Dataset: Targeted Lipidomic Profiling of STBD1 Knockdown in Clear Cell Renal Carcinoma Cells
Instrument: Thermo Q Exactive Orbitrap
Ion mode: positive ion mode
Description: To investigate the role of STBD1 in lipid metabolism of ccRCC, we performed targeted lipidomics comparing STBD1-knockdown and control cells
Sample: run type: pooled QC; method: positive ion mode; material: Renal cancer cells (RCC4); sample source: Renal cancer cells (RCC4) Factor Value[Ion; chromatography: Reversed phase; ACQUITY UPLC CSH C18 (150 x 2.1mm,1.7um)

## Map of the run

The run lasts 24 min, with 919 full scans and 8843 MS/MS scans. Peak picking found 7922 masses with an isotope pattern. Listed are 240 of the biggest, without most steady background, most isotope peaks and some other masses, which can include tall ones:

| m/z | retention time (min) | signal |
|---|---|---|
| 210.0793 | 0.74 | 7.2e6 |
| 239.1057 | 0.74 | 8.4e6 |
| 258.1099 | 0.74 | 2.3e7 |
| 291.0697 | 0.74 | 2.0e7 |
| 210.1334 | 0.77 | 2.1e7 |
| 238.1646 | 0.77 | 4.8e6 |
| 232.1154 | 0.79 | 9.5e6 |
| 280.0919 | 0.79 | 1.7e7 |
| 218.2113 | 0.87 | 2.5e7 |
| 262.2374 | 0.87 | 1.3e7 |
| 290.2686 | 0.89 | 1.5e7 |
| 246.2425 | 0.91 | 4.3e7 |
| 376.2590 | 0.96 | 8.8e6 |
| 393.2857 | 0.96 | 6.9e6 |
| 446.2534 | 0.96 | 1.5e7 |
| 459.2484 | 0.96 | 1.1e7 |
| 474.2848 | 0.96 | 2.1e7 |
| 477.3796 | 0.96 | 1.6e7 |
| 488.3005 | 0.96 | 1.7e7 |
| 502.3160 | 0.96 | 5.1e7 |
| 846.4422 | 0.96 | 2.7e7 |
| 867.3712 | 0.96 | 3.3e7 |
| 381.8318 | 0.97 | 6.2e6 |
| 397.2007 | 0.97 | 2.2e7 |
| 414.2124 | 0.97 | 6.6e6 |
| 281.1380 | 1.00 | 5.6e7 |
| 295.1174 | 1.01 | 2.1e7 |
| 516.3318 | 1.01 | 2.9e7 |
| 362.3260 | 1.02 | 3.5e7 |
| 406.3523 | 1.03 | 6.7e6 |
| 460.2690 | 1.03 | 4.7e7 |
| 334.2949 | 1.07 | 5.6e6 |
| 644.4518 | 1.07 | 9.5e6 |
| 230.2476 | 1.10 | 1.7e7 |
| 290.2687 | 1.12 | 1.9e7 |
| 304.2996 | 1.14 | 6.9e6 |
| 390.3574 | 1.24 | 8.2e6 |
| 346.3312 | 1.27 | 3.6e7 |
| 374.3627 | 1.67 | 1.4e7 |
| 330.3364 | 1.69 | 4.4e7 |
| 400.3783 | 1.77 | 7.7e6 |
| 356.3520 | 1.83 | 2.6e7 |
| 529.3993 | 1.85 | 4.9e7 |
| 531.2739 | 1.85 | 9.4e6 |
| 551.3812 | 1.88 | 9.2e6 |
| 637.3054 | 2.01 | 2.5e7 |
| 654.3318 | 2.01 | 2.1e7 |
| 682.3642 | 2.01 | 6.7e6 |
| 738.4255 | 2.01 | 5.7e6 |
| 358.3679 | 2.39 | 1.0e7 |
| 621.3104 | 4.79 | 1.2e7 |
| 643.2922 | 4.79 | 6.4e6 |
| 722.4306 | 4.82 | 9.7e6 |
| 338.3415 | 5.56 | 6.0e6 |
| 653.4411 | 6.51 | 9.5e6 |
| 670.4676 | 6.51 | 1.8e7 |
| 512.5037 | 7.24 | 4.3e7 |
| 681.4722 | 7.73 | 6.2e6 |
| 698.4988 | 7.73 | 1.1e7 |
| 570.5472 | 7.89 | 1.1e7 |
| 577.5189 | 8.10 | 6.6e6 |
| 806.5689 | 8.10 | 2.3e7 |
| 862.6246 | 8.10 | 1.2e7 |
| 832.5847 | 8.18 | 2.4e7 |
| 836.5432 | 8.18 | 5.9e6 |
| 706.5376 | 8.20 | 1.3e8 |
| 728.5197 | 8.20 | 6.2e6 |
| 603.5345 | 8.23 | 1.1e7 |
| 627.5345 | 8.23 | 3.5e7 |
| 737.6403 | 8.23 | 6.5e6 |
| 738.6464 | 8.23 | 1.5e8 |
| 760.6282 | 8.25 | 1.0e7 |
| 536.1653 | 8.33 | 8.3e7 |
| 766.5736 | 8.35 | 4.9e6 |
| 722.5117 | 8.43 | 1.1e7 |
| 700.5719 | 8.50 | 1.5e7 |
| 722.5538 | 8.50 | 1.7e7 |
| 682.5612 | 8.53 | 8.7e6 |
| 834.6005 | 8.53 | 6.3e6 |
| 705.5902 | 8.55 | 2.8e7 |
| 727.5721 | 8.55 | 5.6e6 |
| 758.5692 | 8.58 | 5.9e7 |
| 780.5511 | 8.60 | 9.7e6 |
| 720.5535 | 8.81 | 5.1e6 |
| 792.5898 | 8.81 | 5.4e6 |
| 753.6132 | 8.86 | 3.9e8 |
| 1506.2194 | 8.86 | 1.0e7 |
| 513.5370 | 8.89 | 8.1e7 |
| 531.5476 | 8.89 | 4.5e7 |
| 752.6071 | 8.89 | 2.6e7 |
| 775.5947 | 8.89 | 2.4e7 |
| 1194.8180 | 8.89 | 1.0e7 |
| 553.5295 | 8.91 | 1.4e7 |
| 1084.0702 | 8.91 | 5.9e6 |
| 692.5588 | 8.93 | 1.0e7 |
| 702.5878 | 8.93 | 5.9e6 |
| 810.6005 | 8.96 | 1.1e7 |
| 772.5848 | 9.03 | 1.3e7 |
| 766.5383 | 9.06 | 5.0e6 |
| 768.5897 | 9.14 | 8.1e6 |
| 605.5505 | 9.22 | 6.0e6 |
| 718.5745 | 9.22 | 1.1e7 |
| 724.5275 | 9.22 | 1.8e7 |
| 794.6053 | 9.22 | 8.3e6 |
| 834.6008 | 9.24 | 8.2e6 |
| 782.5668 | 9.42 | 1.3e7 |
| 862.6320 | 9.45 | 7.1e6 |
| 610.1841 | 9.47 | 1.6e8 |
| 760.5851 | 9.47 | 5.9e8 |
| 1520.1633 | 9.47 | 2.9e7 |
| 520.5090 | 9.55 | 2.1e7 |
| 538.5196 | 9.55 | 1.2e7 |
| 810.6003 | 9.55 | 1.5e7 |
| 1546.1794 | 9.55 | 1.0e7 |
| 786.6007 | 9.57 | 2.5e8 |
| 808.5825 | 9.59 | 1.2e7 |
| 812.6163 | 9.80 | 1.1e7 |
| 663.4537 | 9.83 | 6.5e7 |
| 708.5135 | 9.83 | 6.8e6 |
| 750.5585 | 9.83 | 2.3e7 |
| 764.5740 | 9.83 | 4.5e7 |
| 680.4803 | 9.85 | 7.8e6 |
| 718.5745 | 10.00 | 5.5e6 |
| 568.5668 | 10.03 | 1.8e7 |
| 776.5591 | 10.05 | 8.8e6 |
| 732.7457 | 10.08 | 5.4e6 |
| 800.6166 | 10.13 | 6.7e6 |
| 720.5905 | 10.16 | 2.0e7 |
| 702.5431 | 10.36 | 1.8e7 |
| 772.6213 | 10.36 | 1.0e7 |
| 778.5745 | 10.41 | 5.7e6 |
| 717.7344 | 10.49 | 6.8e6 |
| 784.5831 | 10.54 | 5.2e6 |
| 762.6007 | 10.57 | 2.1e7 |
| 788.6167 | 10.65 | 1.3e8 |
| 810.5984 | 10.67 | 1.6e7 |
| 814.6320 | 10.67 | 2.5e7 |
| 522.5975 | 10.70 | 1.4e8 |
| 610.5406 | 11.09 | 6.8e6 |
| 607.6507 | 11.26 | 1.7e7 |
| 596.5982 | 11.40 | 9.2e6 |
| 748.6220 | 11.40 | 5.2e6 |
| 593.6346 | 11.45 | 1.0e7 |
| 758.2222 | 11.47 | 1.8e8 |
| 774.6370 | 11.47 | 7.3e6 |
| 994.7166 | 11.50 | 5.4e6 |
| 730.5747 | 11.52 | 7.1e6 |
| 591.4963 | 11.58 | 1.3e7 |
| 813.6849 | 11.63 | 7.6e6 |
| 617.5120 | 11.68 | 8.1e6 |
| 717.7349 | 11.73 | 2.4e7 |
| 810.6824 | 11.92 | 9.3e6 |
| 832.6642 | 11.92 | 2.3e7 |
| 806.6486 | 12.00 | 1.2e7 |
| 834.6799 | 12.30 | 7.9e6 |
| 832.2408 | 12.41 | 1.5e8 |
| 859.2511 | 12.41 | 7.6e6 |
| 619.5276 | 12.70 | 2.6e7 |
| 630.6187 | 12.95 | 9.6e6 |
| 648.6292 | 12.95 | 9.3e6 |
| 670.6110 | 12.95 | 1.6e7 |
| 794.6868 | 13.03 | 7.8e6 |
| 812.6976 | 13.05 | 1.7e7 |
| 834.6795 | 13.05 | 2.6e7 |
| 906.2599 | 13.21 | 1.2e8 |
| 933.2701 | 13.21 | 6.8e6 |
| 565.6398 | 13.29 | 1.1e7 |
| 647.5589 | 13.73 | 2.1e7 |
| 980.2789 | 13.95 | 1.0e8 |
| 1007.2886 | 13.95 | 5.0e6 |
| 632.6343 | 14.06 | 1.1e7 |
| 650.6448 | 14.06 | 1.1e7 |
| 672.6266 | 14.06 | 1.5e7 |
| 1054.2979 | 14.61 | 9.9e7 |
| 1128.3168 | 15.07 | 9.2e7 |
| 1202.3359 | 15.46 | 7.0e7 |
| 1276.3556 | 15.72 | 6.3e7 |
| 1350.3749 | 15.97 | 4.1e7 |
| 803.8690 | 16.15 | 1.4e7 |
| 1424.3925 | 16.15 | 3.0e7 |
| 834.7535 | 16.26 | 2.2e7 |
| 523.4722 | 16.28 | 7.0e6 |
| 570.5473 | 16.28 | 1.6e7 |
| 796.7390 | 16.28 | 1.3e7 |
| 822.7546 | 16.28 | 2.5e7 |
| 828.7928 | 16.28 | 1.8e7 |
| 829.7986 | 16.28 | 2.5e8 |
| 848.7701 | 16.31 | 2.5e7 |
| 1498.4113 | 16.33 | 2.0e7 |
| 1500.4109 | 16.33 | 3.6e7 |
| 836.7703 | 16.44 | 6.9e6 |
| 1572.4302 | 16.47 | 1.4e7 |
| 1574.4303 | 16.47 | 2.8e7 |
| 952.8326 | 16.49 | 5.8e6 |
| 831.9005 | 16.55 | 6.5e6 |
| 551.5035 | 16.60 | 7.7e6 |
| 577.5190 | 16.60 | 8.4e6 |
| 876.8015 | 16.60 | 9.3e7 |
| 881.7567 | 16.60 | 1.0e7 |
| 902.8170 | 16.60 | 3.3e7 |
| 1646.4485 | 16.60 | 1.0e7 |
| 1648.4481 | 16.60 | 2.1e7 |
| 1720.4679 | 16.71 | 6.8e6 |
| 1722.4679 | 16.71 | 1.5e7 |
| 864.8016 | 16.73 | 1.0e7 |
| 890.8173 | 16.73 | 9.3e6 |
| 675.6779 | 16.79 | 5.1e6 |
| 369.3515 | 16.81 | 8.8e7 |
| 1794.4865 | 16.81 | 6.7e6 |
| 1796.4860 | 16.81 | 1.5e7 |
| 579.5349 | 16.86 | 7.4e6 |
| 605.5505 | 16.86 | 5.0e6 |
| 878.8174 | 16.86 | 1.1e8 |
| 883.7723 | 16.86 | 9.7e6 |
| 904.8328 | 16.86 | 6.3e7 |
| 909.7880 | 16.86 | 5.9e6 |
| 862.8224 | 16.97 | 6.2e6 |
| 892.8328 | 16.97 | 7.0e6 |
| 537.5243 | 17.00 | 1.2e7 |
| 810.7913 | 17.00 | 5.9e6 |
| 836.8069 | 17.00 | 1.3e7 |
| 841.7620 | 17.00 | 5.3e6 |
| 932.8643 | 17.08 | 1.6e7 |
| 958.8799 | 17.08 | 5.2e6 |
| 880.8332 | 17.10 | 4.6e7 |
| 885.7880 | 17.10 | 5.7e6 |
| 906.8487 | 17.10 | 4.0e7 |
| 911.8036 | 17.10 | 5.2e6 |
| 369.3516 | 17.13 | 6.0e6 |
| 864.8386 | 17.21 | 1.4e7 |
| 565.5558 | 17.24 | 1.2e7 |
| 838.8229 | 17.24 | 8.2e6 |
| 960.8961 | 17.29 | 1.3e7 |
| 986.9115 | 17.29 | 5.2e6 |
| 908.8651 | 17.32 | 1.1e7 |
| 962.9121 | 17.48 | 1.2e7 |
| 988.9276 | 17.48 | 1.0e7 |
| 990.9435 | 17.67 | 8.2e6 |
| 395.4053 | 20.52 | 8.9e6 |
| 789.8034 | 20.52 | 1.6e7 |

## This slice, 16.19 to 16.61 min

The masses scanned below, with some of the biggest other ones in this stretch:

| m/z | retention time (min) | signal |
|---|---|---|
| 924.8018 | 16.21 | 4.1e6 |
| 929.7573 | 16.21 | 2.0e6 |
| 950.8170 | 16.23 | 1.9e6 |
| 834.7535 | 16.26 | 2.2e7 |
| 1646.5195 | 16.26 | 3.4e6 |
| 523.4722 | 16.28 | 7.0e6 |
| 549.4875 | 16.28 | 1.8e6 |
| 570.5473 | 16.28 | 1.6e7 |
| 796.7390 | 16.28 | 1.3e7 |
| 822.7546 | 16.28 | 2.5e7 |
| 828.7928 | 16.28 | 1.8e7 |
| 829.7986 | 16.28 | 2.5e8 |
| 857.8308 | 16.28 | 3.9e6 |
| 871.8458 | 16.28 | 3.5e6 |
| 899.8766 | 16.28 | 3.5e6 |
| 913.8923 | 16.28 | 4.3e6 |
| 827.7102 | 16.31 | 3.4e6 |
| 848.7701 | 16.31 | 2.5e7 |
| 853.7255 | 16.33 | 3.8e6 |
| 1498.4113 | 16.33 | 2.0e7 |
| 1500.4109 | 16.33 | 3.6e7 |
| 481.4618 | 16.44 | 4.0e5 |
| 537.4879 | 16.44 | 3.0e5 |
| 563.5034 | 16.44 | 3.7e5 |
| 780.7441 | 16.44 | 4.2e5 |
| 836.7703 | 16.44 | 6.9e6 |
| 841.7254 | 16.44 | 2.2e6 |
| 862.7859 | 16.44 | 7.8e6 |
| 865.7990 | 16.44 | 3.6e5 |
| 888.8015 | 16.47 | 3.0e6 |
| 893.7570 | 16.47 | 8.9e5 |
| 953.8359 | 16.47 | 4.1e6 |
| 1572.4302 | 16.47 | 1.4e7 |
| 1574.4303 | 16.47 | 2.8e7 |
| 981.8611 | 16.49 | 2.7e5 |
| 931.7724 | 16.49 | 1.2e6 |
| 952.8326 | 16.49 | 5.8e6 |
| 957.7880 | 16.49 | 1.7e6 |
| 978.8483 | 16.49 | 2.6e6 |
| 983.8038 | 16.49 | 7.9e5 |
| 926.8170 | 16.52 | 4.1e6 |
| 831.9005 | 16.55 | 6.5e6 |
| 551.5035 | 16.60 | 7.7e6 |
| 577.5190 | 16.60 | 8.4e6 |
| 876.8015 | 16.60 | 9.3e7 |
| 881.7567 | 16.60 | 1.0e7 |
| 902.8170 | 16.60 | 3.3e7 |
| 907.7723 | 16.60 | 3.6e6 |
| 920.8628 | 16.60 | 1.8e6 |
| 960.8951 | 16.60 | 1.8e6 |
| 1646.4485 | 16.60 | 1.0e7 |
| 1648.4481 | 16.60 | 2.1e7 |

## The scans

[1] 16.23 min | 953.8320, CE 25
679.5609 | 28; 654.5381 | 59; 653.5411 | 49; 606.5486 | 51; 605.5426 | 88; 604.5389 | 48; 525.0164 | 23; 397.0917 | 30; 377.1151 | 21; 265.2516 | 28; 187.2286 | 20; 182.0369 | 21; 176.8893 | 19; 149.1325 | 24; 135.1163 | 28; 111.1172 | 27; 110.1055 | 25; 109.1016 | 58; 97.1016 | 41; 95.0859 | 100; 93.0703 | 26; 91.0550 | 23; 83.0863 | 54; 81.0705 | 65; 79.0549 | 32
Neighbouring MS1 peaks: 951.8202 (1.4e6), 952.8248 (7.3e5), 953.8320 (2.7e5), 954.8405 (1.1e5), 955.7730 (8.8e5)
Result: Ion formula probably C60H109N2O6+. This ion alone may not settle the call.
Peaks: 654.5381 C41H70N2O4+•; 653.5411 C42H71NO4+•; 606.5486 C38H72NO4+; 605.5426 C41H69N2O+; 149.1325 C11H17+; 111.1172 C8H15+; 109.1016 C8H13+; 97.1016 C7H13+; 95.0859 C7H11+; 93.0703 C7H9+; 91.0550 C7H7+; 83.0863 C6H11+; 81.0705 C6H9+; 79.0549 C6H7+

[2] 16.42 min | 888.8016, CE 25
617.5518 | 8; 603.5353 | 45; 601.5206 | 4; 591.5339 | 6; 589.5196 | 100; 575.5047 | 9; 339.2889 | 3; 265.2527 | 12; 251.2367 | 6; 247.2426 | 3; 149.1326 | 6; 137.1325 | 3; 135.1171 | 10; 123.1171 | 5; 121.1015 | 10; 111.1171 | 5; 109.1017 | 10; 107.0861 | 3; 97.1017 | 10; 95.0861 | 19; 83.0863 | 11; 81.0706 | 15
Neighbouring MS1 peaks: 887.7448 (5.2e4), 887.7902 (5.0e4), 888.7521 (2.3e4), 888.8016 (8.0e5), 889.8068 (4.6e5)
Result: Lipid: TG 53:3 (C56H102O6, [M+NH4]+).
Peaks: 617.5518 C40H73O4+; 575.5047 C37H67O4+; 149.1326 C11H17+; 135.1171 C10H15+; 123.1171 C9H15+; 121.1015 C9H13+; 111.1171 C8H15+; 109.1017 C8H13+; 97.1017 C7H13+; 95.0861 C7H11+; 83.0863 C6H11+; 81.0706 C6H9+

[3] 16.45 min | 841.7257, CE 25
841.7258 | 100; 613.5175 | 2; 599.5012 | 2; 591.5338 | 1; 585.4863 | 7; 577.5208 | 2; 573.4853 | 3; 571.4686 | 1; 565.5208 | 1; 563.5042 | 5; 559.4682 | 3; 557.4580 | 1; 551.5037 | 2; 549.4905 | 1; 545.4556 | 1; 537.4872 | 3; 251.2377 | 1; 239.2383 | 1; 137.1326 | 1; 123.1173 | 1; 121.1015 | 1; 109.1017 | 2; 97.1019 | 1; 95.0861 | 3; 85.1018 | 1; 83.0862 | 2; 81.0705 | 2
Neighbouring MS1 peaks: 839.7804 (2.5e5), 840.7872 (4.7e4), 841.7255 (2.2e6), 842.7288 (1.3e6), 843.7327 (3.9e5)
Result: Likely formula C52H98O6 ([M+Na]+, ion C52H98NaO6+). Class: Glycerolipids.
Peaks: 841.7258 precursor; 613.5175 C38H70NaO4+; 591.5338 C36H72NaO4+; 585.4863 C36H66NaO4+; 557.4580 C34H62NaO4+; 551.5037 C33H68NaO4+; 549.4905 C35H65O4+; 545.4556 C33H62NaO4+; 537.4872 C32H66NaO4+; 251.2377 C17H31O+; 239.2383 C16H31O+; 137.1326 C10H17+; 123.1173 C9H15+; 121.1015 C9H13+; 109.1017 C8H13+; 97.1019 C7H13+; 95.0861 C7H11+; 85.1018 C6H13+; 83.0862 C6H11+; 81.0705 C6H9+

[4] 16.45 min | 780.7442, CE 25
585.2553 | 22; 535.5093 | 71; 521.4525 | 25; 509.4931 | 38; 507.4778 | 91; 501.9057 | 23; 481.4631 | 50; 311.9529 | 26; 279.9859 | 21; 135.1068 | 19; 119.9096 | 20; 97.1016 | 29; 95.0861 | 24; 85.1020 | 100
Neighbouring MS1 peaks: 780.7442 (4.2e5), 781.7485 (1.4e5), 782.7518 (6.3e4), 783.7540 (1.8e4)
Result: Ion formula probably C49H98NO5+.
Peaks: 535.5093 C35H67O3+; 507.4778 C33H63O3+; 481.4631 C31H61O3+; 97.1016 C7H13+; 95.0861 C7H11+; 85.1020 C6H13+

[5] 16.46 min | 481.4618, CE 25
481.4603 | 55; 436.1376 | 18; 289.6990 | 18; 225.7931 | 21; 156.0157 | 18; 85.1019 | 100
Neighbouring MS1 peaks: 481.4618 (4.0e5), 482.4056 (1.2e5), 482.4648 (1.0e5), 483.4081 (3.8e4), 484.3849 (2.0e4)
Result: Elutes with scan 4, which has this ion among its fragments, so it may be a piece formed before the scan. Going by this scan only: Fragments with one fitting formula: 85.1019 C6H13+. Ranked ion formulas (unconfirmed): C31H61O3+ 0.57. If right, neutral C31H60O3, [M+H]+. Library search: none.

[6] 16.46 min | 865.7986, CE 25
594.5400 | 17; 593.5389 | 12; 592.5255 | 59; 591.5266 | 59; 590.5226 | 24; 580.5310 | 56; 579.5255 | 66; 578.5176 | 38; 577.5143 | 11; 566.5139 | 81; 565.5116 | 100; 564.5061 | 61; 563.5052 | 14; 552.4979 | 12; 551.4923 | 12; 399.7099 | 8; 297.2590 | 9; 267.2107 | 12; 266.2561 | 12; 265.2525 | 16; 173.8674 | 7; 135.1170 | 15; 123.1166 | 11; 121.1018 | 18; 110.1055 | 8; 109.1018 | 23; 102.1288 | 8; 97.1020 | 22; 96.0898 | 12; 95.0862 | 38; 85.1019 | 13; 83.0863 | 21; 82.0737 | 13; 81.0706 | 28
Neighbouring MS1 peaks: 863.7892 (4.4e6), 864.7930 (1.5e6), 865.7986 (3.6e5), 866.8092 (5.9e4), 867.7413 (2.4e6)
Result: The ion is C53H105N2O6+. This ion alone may not settle the call.
Peaks: 591.5266 C37H69NO4+•; 580.5310 C36H70NO4+; 578.5176 C36H68NO4+; 563.5052 C36H67O4+; 297.2590 C22H33+; 135.1170 C10H15+; 123.1166 C9H15+; 121.1018 C9H13+; 109.1018 C8H13+; 102.1288 C6H16N+; 97.1020 C7H13+; 95.0862 C7H11+; 85.1019 C6H13+; 83.0863 C6H11+; 81.0706 C6H9+

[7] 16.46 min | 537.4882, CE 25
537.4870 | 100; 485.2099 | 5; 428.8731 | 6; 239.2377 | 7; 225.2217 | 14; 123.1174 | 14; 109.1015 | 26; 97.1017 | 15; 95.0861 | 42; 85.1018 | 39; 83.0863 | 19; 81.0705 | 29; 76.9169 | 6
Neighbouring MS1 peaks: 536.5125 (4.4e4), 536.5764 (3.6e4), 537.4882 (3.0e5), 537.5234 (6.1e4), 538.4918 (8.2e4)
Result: Comes out with scan 3, whose fragments include this mass, so it may be a piece formed before the scan. Without that clue: The ion is best explained as C34H65O4+.
Peaks: 537.4870 precursor; 239.2377 C16H31O+; 225.2217 C15H29O+; 123.1174 C9H15+; 109.1015 C8H13+; 97.1017 C7H13+; 95.0861 C7H11+; 85.1018 C6H13+; 83.0863 C6H11+; 81.0705 C6H9+

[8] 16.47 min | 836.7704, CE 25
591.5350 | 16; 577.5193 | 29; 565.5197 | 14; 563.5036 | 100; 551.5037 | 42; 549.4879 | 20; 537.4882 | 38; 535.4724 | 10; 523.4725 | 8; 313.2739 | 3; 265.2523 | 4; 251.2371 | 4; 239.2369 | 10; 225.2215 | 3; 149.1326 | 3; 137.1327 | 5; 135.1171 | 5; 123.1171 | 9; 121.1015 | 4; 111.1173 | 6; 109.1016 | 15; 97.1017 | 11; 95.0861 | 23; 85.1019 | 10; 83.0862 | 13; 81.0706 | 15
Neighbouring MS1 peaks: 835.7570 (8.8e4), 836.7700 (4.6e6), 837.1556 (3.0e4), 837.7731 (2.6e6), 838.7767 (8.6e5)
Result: Comes out with scan 3, and together they fit one molecule, C52H98O6, as [M+Na]+ there and [M+NH4]+ here. Level 3: TG 49:1 | C52H98O6 | [M+NH4]+. Sum composition; the individual chains are not resolved.
Peaks: 565.5197 C36H69O4+; 137.1327 C10H17+; 135.1171 C10H15+; 123.1171 C9H15+; 121.1015 C9H13+; 111.1173 C8H15+; 109.1016 C8H13+; 97.1017 C7H13+; 95.0861 C7H11+; 85.1019 C6H13+; 83.0862 C6H11+; 81.0706 C6H9+

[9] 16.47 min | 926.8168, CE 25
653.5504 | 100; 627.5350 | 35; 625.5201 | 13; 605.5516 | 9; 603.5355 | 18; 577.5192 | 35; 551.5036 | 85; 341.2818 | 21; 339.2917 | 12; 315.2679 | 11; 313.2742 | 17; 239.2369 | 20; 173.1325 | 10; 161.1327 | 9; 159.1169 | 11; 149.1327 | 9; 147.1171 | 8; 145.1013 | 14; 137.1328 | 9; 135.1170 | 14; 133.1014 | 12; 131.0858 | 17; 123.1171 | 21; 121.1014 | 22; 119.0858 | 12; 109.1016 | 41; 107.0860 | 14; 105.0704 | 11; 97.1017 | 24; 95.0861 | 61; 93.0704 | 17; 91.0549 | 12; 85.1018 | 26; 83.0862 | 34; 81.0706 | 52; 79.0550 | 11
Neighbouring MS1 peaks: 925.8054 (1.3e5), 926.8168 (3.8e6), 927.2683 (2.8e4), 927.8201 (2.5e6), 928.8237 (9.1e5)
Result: Level 3: TG 56:5 | C59H104O6 | [M+NH4]+.
Peaks: 625.5201 C41H69O4+; 605.5516 C39H73O4+; 603.5355 C39H71O4+; 339.2917 C21H39O3+; 313.2742 C19H37O3+; 173.1325 C13H17+; 161.1327 C12H17+; 159.1169 C12H15+; 149.1327 C11H17+; 147.1171 C11H15+; 145.1013 C11H13+; 137.1328 C10H17+; 135.1170 C10H15+; 133.1014 C10H13+; 131.0858 C10H11+; 123.1171 C9H15+; 121.1014 C9H13+; 119.0858 C9H11+; 109.1016 C8H13+; 107.0860 C8H11+; 105.0704 C8H9+; 97.1017 C7H13+; 95.0861 C7H11+; 93.0704 C7H9+; 91.0549 C7H7+; 85.1018 C6H13+; 83.0862 C6H11+; 81.0706 C6H9+; 79.0550 C6H7+

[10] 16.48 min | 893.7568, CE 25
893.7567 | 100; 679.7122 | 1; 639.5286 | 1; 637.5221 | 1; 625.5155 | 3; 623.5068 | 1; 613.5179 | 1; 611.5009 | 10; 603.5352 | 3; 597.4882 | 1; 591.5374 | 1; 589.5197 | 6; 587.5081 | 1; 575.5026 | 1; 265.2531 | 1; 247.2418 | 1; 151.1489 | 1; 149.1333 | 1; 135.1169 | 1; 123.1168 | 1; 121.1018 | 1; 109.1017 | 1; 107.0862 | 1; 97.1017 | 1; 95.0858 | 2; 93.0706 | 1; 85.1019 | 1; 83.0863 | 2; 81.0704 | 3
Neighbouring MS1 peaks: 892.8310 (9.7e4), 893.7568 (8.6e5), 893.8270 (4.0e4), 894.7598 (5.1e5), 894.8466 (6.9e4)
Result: Comes out with scan 2, and together they fit one molecule, C56H102O6, as [M+NH4]+ there and [M+Na]+ here. So this ion is probably C56H102NaO6+.
Peaks: 893.7567 precursor; 613.5179 C38H70NaO4+; 603.5352 C37H72NaO4+; 597.4882 C37H66NaO4+; 591.5374 C38H71O4+; 575.5026 C35H68NaO4+; 265.2531 C18H33O+; 151.1489 C11H19+; 149.1333 C11H17+; 135.1169 C10H15+; 123.1168 C9H15+; 121.1018 C9H13+; 109.1017 C8H13+; 107.0862 C8H11+; 97.1017 C7H13+; 95.0858 C7H11+; 93.0706 C7H9+; 85.1019 C6H13+; 83.0863 C6H11+; 81.0704 C6H9+

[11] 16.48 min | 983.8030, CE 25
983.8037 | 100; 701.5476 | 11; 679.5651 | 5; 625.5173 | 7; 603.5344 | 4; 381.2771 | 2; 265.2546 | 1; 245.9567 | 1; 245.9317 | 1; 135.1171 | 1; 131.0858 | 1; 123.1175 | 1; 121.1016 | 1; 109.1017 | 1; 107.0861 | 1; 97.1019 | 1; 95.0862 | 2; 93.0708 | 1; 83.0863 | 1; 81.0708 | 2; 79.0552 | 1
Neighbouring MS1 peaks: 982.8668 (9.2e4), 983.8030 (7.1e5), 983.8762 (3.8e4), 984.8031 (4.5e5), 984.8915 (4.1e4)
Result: The ion is C63H108NaO6+. Class: Glycerolipids.
Peaks: 983.8037 precursor; 679.5651 C43H76NaO4+; 625.5173 C39H70NaO4+; 603.5344 C37H72NaO4+; 381.2771 C24H38NaO2+; 265.2546 C18H33O+; 135.1171 C10H15+; 131.0858 C10H11+; 123.1175 C9H15+; 121.1016 C9H13+; 109.1017 C8H13+; 107.0861 C8H11+; 97.1019 C7H13+; 95.0862 C7H11+; 93.0708 C7H9+; 83.0863 C6H11+; 81.0708 C6H9+; 79.0552 C6H7+

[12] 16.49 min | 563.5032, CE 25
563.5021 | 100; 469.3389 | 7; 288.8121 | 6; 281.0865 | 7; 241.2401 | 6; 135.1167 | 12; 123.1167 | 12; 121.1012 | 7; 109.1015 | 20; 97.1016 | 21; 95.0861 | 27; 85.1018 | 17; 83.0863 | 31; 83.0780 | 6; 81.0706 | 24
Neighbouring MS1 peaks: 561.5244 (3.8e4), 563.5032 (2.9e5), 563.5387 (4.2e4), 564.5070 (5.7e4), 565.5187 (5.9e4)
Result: Elutes with scan 3, which has this ion among its fragments, so it may be a piece formed before the scan. From this scan alone: Ranked ion formulas (unconfirmed): C36H67O4+ 0.91. If C36H67O4+: assigned product ions: 135.1167 C10H15+, 123.1167 C9H15+, 121.1012 C9H13+, 109.1015 C8H13+, 97.1016 C7H13+, 95.0861 C7H11+, 85.1018 C6H13+, 83.0863 C6H11+, 81.0706 C6H9+. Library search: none.

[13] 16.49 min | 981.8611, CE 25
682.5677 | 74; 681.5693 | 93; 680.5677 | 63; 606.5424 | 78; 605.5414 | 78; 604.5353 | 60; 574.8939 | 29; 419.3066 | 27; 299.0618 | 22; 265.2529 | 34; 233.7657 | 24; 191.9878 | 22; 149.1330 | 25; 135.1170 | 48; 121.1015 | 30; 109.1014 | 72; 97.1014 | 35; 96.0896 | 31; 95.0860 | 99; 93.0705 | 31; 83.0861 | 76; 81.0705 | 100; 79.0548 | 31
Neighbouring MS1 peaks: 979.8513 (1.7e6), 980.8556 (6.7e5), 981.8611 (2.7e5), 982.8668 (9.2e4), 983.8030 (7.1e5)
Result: Ion formula probably C62H113N2O6+. This ion alone may not settle the call.
Peaks: 682.5677 C43H74N2O4+•; 605.5414 C41H69N2O+; 604.5353 C41H68N2O+•; 419.3066 C28H39N2O+; 265.2529 C18H33O+; 149.1330 C11H17+; 135.1170 C10H15+; 121.1015 C9H13+; 109.1014 C8H13+; 97.1014 C7H13+; 95.0860 C7H11+; 93.0705 C7H9+; 83.0861 C6H11+; 81.0705 C6H9+; 79.0548 C6H7+

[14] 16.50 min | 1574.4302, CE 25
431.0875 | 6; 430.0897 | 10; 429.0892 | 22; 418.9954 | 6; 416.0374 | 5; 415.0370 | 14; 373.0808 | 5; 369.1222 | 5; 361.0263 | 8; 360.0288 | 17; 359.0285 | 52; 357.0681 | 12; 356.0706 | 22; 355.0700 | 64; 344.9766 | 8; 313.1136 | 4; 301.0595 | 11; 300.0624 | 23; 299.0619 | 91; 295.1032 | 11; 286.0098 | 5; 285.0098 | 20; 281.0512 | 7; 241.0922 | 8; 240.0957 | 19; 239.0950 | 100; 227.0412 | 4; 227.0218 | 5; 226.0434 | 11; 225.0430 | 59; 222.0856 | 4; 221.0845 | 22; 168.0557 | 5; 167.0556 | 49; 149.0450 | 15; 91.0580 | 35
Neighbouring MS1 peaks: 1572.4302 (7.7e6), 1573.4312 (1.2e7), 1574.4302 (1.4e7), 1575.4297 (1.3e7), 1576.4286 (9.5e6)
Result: Reads as siloxane background ion.

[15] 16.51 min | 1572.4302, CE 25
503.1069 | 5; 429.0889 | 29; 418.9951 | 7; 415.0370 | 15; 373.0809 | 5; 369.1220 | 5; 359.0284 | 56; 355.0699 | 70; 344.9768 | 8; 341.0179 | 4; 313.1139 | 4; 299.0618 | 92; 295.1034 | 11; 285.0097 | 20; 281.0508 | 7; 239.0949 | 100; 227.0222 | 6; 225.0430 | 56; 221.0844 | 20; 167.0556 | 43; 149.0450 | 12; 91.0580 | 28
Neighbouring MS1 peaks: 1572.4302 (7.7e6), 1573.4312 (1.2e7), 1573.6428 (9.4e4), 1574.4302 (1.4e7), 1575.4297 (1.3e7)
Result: Reads as siloxane background ion.

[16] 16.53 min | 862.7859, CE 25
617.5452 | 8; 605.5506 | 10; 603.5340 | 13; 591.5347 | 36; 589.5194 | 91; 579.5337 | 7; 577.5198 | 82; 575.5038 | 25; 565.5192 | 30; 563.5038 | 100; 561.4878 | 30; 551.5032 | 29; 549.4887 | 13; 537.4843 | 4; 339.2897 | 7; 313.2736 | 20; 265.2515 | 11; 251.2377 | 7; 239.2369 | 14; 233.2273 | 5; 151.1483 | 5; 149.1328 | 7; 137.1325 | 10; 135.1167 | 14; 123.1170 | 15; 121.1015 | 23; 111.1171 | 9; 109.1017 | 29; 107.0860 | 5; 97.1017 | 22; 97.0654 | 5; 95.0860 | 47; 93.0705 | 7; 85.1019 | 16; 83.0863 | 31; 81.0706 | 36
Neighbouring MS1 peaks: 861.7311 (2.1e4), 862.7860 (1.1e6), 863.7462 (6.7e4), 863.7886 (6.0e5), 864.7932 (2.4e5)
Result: triacylglycerol; TG 51:2; C54H100O6; [M+NH4]+.
Peaks: 577.5198 C37H69O4+; 549.4887 C35H65O4+; 251.2377 C17H31O+; 233.2273 C17H29+; 151.1483 C11H19+; 149.1328 C11H17+; 137.1325 C10H17+; 135.1167 C10H15+; 123.1170 C9H15+; 121.1015 C9H13+; 111.1171 C8H15+; 109.1017 C8H13+; 107.0860 C8H11+; 97.1017 C7H13+; 97.0654 C6H9O+; 95.0860 C7H11+; 93.0705 C7H9+; 85.1019 C6H13+; 83.0863 C6H11+; 81.0706 C6H9+

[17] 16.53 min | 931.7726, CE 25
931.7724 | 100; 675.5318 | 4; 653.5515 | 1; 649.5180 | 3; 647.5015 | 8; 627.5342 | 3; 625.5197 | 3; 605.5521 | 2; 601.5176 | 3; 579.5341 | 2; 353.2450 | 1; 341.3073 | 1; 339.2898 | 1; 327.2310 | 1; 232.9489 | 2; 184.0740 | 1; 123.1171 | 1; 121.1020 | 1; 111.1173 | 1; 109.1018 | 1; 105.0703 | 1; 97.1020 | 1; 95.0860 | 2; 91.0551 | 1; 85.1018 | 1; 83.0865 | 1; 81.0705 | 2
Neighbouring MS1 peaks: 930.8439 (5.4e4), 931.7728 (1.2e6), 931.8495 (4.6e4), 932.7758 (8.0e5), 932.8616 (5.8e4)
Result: Appears at about the same time as scan 9, and the two masses fit one molecule, C59H104O6, as [M+NH4]+ there and [M+Na]+ here. The ion is then C59H104NaO6+.
Peaks: 931.7724 precursor; 649.5180 C41H70NaO4+; 627.5342 C39H72NaO4+; 625.5197 C39H70NaO4+; 601.5176 C37H70NaO4+; 579.5341 C35H72NaO4+; 341.3073 C21H41O3+; 339.2898 C21H39O3+; 327.2310 C20H32NaO2+; 123.1171 C9H15+; 121.1020 C9H13+; 111.1173 C8H15+; 109.1018 C8H13+; 105.0703 C8H9+; 97.1020 C7H13+; 95.0860 C7H11+; 91.0551 C7H7+; 85.1018 C6H13+; 83.0865 C6H11+; 81.0705 C6H9+

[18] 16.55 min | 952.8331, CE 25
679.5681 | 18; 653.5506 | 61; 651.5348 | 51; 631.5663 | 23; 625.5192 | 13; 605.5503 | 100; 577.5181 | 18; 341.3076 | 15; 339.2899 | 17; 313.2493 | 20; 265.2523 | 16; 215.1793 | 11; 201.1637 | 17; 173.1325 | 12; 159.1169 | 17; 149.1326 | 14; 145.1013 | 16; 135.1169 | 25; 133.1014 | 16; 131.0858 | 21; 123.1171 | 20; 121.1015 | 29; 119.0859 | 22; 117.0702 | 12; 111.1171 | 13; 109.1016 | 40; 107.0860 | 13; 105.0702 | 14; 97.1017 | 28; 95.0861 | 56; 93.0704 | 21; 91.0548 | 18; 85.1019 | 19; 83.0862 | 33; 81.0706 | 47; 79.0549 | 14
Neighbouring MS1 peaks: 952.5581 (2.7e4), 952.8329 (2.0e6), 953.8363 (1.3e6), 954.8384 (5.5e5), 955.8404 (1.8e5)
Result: [M+NH4]+ of TG 58:6, C61H106O6 (rule-based lipid annotation).
Peaks: 679.5681 C45H75O4+; 341.3076 C21H41O3+; 339.2899 C21H39O3+; 173.1325 C13H17+; 159.1169 C12H15+; 149.1326 C11H17+; 145.1013 C11H13+; 135.1169 C10H15+; 133.1014 C10H13+; 131.0858 C10H11+; 123.1171 C9H15+; 121.1015 C9H13+; 119.0859 C9H11+; 117.0702 C9H9+; 111.1171 C8H15+; 109.1016 C8H13+; 107.0860 C8H11+; 105.0702 C8H9+; 97.1017 C7H13+; 95.0861 C7H11+; 93.0704 C7H9+; 91.0548 C7H7+; 85.1019 C6H13+; 83.0862 C6H11+; 81.0706 C6H9+; 79.0549 C6H7+

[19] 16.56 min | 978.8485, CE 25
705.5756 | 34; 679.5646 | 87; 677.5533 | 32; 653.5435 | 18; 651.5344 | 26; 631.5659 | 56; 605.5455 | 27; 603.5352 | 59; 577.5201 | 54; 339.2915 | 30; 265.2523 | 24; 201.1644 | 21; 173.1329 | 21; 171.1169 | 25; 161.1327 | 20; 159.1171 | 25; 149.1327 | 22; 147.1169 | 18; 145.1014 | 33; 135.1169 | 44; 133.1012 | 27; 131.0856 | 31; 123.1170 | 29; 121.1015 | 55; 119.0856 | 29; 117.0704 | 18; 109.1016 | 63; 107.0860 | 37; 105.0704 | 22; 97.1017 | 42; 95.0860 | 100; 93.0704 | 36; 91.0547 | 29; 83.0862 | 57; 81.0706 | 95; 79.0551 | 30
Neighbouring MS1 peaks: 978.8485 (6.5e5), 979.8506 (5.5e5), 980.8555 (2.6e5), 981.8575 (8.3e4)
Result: The ion is C63H112NO6+. Class: Glycerolipids.
Peaks: 677.5533 C45H73O4+; 577.5201 C37H69O4+; 339.2915 C21H39O3+; 201.1644 C15H21+; 173.1329 C13H17+; 171.1169 C13H15+; 161.1327 C12H17+; 159.1171 C12H15+; 149.1327 C11H17+; 147.1169 C11H15+; 145.1014 C11H13+; 135.1169 C10H15+; 133.1012 C10H13+; 131.0856 C10H11+; 123.1170 C9H15+; 121.1015 C9H13+; 119.0856 C9H11+; 117.0704 C9H9+; 109.1016 C8H13+; 107.0860 C8H11+; 105.0704 C8H9+; 97.1017 C7H13+; 95.0860 C7H11+; 93.0704 C7H9+; 91.0547 C7H7+; 83.0862 C6H11+; 81.0706 C6H9+; 79.0551 C6H7+

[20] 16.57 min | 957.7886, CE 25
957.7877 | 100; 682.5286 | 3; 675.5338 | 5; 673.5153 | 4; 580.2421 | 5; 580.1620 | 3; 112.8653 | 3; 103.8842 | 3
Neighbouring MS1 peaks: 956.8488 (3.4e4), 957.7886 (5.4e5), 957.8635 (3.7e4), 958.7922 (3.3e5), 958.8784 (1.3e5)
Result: Elutes with scan 18, and the two masses fit one molecule, C61H106O6, as [M+NH4]+ there and [M+Na]+ here. That would make the ion C61H106NaO6+.

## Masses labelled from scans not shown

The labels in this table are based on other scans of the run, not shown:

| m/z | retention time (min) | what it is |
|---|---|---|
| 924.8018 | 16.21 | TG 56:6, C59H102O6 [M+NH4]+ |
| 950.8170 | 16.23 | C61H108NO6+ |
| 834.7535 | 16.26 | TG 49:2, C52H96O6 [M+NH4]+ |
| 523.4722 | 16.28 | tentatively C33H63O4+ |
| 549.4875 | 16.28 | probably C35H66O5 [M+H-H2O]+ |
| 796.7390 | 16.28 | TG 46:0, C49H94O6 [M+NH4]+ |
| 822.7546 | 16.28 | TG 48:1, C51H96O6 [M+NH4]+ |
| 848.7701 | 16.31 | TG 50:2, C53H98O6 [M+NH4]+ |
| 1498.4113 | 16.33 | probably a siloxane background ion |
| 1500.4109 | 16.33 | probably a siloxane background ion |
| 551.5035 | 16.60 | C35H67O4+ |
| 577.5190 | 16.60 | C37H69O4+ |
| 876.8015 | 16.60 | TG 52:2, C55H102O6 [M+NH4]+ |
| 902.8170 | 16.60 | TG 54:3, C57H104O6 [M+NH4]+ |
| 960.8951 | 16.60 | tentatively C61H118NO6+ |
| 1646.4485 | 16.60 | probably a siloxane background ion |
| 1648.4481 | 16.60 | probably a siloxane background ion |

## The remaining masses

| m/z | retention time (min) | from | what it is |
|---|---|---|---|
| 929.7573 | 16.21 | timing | probably [M+Na]+ of the molecule that gives 924.8018 (TG 56:6) |
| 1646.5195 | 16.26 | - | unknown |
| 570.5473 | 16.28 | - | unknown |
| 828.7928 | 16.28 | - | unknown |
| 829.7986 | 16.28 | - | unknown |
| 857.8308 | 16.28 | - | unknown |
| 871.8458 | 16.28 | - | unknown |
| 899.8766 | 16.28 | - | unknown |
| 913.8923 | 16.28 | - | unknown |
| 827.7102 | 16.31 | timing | probably [M+Na]+ of the molecule that gives 822.7546 (TG 48:1) |
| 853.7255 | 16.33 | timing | probably [M+Na]+ of the molecule that gives 848.7701 (TG 50:2) |
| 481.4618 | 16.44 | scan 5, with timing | probably an in-source fragment of the molecule that gives 780.7441 (tentatively C49H98NO5+) |
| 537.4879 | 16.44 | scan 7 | C34H65O4+ |
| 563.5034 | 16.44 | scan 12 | unknown |
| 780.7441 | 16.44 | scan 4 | tentatively C49H98NO5+ |
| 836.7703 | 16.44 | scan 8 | TG 49:1, C52H98O6 [M+NH4]+ |
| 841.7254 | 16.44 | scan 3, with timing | probably [M+Na]+ of the molecule that gives 836.7703 (TG 49:1) |
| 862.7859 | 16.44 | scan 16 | TG 51:2, C54H100O6 [M+NH4]+ |
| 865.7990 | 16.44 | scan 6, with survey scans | probably an isotope peak of 862.7859, and not the ion that its scan alone suggests |
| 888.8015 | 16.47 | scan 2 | TG 53:3, C56H102O6 [M+NH4]+ |
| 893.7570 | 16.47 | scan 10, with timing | probably [M+Na]+ of the molecule that gives 888.8015 (TG 53:3) |
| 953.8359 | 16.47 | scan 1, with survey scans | probably an isotope peak of 952.8326, and not the ion that its scan alone suggests |
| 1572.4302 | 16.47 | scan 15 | probably a siloxane background ion |
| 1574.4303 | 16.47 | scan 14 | probably a siloxane background ion |
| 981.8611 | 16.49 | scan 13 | tentatively C62H113N2O6+ |
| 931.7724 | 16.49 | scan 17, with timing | probably [M+Na]+ of the molecule that gives 926.8170 (TG 56:5) |
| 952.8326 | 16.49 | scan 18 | TG 58:6, C61H106O6 [M+NH4]+ |
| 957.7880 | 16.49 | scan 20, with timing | probably [M+Na]+ of the molecule that gives 952.8326 (TG 58:6) |
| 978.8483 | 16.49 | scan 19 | C63H112NO6+ |
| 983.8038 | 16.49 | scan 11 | C63H108NaO6+ |
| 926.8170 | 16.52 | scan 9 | TG 56:5, C59H104O6 [M+NH4]+ |
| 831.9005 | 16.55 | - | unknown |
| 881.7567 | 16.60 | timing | probably [M+Na]+ of the molecule that gives 876.8015 (TG 52:2) |
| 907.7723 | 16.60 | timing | probably [M+Na]+ of the molecule that gives 902.8170 (TG 54:3) |
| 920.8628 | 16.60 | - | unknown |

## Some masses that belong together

- At 16.21 min, 2 masses probably come from one molecule, TG 56:6 (C59H102O6): 924.8018 [M+NH4]+ and 929.7573 [M+Na]+.
- At 16.28 min, 2 masses probably come from one molecule, TG 48:1 (C51H96O6): 822.7546 [M+NH4]+ and 827.7102 [M+Na]+.
- At 16.31 min, 2 masses probably come from one molecule, TG 50:2 (C53H98O6): 848.7701 [M+NH4]+ and 853.7255 [M+Na]+.
- At 16.44 min, 2 masses probably come from one molecule, TG 49:1 (C52H98O6): 836.7703 [M+NH4]+ and 841.7254 [M+Na]+.
- At 16.47 min, 2 masses probably come from one molecule, TG 53:3 (C56H102O6): 888.8015 [M+NH4]+ and 893.7570 [M+Na]+.
- At 16.49 min, 2 masses probably come from one molecule, TG 58:6 (C61H106O6): 952.8326 [M+NH4]+ and 957.7880 [M+Na]+.
- At 16.52 min, 2 masses probably come from one molecule, TG 56:5 (C59H104O6): 926.8170 [M+NH4]+ and 931.7724 [M+Na]+.
- At 16.60 min, 2 masses probably come from one molecule, TG 52:2 (C55H102O6): 876.8015 [M+NH4]+ and 881.7567 [M+Na]+.
- At 16.60 min, 2 masses probably come from one molecule, TG 54:3 (C57H104O6): 902.8170 [M+NH4]+ and 907.7723 [M+Na]+.